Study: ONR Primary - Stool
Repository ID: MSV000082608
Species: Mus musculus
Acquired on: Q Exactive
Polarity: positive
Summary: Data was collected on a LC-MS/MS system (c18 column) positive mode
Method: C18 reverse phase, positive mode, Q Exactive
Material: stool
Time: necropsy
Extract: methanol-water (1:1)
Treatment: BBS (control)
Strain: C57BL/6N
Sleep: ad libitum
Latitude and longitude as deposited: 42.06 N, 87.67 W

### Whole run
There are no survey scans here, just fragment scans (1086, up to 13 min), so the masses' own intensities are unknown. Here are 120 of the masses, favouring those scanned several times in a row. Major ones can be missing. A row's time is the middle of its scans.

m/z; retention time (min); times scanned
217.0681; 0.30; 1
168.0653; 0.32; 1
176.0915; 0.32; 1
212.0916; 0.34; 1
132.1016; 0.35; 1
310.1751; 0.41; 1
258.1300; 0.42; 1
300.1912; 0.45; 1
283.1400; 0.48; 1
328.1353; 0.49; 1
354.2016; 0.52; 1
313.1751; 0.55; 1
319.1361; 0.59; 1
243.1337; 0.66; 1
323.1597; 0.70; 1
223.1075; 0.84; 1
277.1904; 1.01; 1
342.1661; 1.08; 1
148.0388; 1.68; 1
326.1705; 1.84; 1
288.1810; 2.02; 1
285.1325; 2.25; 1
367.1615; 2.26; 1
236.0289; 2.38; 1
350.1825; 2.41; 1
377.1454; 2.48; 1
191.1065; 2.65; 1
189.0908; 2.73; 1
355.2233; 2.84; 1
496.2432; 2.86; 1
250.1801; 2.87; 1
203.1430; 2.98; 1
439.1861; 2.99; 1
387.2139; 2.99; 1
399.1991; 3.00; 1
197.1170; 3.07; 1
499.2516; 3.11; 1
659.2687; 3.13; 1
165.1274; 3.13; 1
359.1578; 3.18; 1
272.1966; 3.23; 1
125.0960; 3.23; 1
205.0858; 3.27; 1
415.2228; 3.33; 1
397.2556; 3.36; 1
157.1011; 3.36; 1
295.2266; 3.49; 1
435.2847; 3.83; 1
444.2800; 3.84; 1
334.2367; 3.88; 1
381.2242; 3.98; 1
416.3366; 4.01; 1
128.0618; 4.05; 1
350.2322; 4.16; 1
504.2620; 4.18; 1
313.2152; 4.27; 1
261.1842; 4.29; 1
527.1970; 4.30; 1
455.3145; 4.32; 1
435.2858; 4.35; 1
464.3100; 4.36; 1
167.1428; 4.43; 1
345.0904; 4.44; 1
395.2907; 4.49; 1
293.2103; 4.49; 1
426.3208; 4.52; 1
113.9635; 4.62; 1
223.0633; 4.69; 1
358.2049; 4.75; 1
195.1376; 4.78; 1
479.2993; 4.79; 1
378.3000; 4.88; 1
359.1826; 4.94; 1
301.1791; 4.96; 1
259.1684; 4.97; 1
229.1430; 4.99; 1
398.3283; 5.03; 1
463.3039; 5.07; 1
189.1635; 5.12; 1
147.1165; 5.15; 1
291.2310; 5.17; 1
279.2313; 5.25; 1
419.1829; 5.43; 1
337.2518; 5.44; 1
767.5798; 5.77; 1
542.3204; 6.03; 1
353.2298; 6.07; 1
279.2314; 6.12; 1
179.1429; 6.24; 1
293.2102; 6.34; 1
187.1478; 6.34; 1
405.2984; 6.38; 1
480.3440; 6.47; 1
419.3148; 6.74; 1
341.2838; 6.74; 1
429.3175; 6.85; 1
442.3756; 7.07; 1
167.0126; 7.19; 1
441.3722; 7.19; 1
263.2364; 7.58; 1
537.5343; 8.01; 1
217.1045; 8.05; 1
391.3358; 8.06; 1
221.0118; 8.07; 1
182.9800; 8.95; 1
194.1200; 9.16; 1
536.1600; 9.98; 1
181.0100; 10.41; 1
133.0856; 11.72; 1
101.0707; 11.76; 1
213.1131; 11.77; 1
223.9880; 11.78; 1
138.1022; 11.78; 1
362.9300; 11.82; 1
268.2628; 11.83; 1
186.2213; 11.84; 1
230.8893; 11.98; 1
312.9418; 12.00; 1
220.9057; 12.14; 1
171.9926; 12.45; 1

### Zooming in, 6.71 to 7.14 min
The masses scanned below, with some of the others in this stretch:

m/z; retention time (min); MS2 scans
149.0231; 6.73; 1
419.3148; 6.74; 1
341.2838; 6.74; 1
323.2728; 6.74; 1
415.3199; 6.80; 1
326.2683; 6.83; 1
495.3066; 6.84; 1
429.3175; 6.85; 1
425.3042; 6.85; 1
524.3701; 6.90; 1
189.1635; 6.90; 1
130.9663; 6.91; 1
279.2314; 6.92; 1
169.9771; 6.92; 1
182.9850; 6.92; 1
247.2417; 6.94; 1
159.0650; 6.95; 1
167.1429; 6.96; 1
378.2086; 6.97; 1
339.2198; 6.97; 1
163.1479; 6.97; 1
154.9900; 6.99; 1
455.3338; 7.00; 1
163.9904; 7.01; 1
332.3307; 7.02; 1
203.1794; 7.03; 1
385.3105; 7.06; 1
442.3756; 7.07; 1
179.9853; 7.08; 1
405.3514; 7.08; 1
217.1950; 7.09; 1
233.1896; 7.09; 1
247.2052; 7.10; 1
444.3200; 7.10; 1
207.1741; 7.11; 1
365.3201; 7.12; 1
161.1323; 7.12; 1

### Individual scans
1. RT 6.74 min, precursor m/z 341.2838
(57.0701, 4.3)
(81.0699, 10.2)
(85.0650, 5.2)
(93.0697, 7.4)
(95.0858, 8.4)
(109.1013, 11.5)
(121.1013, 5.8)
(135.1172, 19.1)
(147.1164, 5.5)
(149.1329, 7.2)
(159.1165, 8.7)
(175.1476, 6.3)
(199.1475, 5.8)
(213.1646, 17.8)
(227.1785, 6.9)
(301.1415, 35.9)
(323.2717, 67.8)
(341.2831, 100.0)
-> The ion is C24H37O+.

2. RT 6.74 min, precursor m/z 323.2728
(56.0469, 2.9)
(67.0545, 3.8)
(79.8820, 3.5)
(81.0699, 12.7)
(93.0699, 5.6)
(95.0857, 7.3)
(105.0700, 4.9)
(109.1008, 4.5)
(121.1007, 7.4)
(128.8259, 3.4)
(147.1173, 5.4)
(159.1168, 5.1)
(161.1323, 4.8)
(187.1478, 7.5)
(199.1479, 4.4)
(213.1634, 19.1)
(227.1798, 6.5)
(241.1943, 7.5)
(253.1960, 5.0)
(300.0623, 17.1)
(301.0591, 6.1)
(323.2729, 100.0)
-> Ion formula probably C24H35+. This scan alone may not settle the call.
Assigned peaks: 67.0545 = C5H7+ | 81.0699 = C6H9+ | 93.0699 = C7H9+ | 95.0857 = C7H11+ | 105.0700 = C8H9+ | 109.1008 = C8H13+ | 121.1007 = C9H13+ | 147.1173 = C11H15+ (loss of C13H20) | 159.1168 = C12H15+ (loss of C12H20) | 161.1323 = C12H17+ (loss of C12H18) | 187.1478 = C14H19+ (loss of C10H16) | 199.1479 = C15H19+ (loss of C9H16) | 213.1634 = C16H21+ (loss of C8H14) | 227.1798 = C17H23+ (loss of C7H12) | 241.1943 = C18H25+ (loss of C6H10) | 323.2729 = C24H35+ precursor

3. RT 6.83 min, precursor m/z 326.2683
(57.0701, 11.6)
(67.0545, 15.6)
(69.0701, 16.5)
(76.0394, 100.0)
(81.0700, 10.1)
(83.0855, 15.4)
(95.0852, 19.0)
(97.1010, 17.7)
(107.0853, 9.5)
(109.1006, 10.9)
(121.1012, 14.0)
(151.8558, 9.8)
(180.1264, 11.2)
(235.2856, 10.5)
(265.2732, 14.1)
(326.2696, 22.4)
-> Probably FA 17:1 amide of glycine, C19H35NO3, as [M+H]+.
Assigned peaks: 57.0701 = C4H9+ | 67.0545 = C5H7+ | 69.0701 = C5H9+ | 76.0394 = C2H6NO2+ | 81.0700 = C6H9+ | 83.0855 = C6H11+ | 95.0852 = C7H11+ | 97.1010 = C7H13+ | 107.0853 = C8H11+ | 109.1006 = C8H13+ | 121.1012 = C9H13+ | 326.2696 = C19H36NO3+ precursor

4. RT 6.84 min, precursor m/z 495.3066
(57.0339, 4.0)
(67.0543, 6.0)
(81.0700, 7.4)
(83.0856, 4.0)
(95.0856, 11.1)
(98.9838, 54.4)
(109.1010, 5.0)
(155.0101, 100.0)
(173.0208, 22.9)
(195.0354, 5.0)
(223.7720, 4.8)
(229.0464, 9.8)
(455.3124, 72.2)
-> Tentatively the lipid LPG O-18:2 (C24H47O8P, [M+H]+).
Assigned peaks: 67.0543 = C5H7+ | 81.0700 = C6H9+ | 95.0856 = C7H11+ | 98.9838 = H4O4P+ | 109.1010 = C8H13+ | 155.0101 = C3H8O5P+ | 173.0208 = C3H10O6P+ | 229.0464 = C6H14O7P+

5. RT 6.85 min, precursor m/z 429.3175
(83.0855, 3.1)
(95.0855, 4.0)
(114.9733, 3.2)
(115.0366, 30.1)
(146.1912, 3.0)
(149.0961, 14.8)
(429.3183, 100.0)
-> Ion C22H46NaO6+, likely [M+Na]+ of C22H46O6; structure open.
Assigned peaks: 83.0855 = C6H11+ | 95.0855 = C7H11+ | 115.0366 = C3H8NaO3+ | 149.0961 = C10H13O+ | 429.3183 = C22H46NaO6+ precursor

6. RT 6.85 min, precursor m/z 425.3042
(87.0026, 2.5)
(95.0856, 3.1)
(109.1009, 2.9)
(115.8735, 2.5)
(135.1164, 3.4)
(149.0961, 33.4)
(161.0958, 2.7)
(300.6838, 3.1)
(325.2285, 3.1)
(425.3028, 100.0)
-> Ion C28H41O3+, likely [M+H]+ of C28H40O3; structure open.
Chance of each structure for C28H40O3 [M+H]+: CC1=C2CCC3(C)C(C(=O)C=C4C5CC(C)(C(=O)O)CCC5(C)CCC43C)C2(C)CC1 (0.06) | CC(C)=CCCC(=CCCC(C)=CCCC(C)=CCc1cc(C)cc(C)c1O)C(=O)O (0.03) | CC1(C(=O)O)CCC2(C)CCC3(C)C(=CCC4C5(C)CCC(=O)C=C5CCC43C)C2C1 (0.03) | other (0.88)
Assigned peaks: 95.0856 = C7H11+ | 109.1009 = C8H13+ | 135.1164 = C10H15+ | 149.0961 = C10H13O+ | 161.0958 = C11H13O+ | 425.3028 = C28H41O3+ precursor

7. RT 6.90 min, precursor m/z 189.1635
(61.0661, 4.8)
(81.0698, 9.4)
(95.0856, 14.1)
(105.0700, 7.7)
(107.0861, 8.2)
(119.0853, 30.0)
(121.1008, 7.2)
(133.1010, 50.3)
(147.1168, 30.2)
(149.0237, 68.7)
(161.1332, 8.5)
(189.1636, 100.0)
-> The ion is C14H21+.
Chance of each structure for C14H22O [M+H-H2O]+: C=C(C)C1CCC2(C)CCC(O)C=C2C1 (0.09) | CC1(O)CCC2C=CCC3C(C21)C3(C)C (in silico) (0.03) | CC1=CC2(C=CC(C)O2)C(C(C)C)CC1 (0.03) | other (0.85)
Assigned peaks: 81.0698 = C6H9+ (loss of C8H12) | 95.0856 = C7H11+ (loss of C7H10) | 105.0700 = C8H9+ (loss of C6H12) | 107.0861 = C8H11+ (loss of C6H10) | 119.0853 = C9H11+ (loss of C5H10) | 121.1008 = C9H13+ (loss of C5H8) | 133.1010 = C10H13+ (loss of C4H8) | 147.1168 = C11H15+ (loss of C3H6) | 161.1332 = C12H17+ (loss of C2H4) | 189.1636 = C14H21+ precursor

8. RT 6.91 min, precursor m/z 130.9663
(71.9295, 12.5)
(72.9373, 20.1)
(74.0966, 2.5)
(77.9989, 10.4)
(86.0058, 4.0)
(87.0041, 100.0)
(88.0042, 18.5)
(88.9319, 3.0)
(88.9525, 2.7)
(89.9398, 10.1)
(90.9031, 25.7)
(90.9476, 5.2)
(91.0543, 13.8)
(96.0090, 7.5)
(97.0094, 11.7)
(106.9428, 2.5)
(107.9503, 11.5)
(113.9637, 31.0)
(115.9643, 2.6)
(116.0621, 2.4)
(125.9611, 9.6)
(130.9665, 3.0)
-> Reads as inorganic or metal-containing ion.

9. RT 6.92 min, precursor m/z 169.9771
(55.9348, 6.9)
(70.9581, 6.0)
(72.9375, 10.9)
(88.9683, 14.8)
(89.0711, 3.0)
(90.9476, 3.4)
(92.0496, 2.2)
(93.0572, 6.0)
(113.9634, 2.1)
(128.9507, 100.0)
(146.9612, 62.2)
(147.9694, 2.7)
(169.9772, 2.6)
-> Reads as inorganic or metal-containing ion.

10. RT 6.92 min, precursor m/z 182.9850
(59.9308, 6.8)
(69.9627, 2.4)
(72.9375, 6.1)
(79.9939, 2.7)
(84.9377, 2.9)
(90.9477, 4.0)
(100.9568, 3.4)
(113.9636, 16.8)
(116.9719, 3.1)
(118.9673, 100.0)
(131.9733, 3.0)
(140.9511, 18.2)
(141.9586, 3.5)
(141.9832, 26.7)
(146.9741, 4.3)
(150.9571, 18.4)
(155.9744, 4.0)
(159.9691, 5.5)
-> Reads as inorganic or metal-containing ion.

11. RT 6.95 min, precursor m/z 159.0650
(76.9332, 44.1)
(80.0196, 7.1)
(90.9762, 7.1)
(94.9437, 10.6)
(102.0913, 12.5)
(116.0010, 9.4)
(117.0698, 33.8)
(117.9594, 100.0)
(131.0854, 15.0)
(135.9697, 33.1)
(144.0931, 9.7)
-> Reads as inorganic or metal-containing ion. This scan alone may not settle the call.

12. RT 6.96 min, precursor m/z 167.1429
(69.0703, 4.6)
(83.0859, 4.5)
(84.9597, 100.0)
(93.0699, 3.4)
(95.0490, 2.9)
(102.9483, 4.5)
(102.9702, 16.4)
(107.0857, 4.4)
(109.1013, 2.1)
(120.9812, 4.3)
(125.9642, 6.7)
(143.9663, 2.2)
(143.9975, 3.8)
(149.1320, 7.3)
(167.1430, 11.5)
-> The ion is C11H19O+. Some main peaks are unassigned, so the spectrum may be mixed.

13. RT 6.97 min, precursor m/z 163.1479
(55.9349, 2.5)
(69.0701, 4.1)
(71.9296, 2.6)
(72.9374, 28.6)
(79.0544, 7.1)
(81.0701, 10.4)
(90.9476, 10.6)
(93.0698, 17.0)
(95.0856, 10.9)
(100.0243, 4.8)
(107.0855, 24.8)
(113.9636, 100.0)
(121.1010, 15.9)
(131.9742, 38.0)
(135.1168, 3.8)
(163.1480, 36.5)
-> The ion is C12H19+. This scan alone may not settle the call. Some main peaks are unassigned, so the spectrum may be mixed.

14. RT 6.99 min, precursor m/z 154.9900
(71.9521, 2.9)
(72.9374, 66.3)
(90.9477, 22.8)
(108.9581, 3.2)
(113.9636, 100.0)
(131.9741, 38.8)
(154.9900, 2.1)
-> Reads as inorganic or metal-containing ion.

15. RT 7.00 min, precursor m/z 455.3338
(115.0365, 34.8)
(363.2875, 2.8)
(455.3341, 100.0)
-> Ion C24H48NaO6+, likely [M+Na]+ of C24H48O6; structure open.
Assigned peaks: 115.0365 = C3H8NaO3+ | 363.2875 = C21H40NaO3+ (loss of C3H8O3) | 455.3341 = C24H48NaO6+ precursor

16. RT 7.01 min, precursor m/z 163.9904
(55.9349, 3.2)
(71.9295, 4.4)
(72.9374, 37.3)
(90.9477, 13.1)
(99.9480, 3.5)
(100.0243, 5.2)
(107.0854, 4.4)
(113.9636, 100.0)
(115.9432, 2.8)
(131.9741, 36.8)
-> Reads as inorganic or metal-containing ion.

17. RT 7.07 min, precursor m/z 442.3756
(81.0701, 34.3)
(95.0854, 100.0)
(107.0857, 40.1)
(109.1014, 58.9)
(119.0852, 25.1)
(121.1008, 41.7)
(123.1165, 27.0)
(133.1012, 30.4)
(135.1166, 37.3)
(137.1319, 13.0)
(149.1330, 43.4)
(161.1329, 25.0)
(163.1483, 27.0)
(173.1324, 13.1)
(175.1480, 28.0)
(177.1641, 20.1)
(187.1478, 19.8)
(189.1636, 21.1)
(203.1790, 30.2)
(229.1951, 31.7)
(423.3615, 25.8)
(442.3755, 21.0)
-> The ion is C30H49O2+. Class: Prenol lipids. What was isolated is the M+1 isotope of that ion.

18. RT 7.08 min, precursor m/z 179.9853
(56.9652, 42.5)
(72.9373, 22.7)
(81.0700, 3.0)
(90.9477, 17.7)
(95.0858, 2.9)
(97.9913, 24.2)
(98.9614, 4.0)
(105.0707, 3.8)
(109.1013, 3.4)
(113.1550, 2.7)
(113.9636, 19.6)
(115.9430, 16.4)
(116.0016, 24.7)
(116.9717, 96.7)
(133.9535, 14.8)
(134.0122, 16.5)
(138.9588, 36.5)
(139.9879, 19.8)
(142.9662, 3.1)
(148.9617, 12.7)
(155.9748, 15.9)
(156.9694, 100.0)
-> Probably not a sample metabolite as such: iron adduct ion, FeC5H6N3O+.

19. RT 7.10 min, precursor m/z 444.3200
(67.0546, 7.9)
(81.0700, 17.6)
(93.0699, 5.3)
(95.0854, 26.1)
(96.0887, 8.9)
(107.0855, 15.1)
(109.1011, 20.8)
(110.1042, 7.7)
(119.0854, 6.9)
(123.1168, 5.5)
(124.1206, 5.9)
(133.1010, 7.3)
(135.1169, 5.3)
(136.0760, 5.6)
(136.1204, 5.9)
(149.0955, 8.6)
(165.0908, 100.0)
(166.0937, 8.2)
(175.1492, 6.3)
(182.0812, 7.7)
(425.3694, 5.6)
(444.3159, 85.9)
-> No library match. No confident formula. By mass alone: 136.0760 C8H10NO+, 135.1169 C10H15+, 133.1010 C10H13+, 123.1168 C9H15+, 119.0854 C9H11+, 109.1011 C8H13+, 107.0855 C8H11+, 95.0854 C7H11+, 93.0699 C7H9+, 81.0700 C6H9+, 67.0546 C5H7+.

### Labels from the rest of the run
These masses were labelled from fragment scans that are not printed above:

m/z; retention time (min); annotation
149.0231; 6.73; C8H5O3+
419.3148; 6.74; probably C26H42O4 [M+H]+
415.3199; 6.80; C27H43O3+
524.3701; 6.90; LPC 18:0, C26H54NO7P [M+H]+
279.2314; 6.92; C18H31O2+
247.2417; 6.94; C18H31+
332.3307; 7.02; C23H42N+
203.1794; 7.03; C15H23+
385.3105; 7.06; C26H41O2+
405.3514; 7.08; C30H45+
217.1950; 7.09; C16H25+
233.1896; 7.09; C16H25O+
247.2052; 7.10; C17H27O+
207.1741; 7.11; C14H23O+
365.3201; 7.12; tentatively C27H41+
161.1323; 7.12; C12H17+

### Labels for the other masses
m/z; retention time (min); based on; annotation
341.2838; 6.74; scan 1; probably C24H37O+
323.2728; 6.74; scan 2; tentatively C24H35+
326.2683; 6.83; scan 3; likely FA 17:1 amide of glycine, C19H35NO3 [M+H]+
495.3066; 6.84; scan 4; tentatively LPG O-18:2, C24H47O8P [M+H]+
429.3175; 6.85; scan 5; probably C22H46O6 [M+Na]+
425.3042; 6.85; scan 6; probably C28H40O3 [M+H]+
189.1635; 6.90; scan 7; C14H21+
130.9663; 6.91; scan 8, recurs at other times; probably an inorganic or metal-containing ion (perhaps background, or a peak's tail)
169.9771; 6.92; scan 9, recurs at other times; probably an inorganic or metal-containing ion (perhaps background, or a peak's tail)
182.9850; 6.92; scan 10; probably an inorganic or metal-containing ion
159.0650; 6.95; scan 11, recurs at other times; probably an inorganic or metal-containing ion (perhaps background, or a peak's tail)
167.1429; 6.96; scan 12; probably C11H19O+ (the spectrum may be mixed)
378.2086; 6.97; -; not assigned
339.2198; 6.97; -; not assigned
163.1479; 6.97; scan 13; probably C12H19+ (the spectrum may be mixed)
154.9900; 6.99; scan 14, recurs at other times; probably an inorganic or metal-containing ion (perhaps background, or a peak's tail)
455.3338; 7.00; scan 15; probably C24H48O6 [M+Na]+
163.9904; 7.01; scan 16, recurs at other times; probably an inorganic or metal-containing ion (perhaps background, or a peak's tail)
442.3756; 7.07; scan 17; perhaps an isotope peak of C30H49O2+
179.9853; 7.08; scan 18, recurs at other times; probably an iron adduct ion (perhaps background, or a peak's tail)
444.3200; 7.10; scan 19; not assigned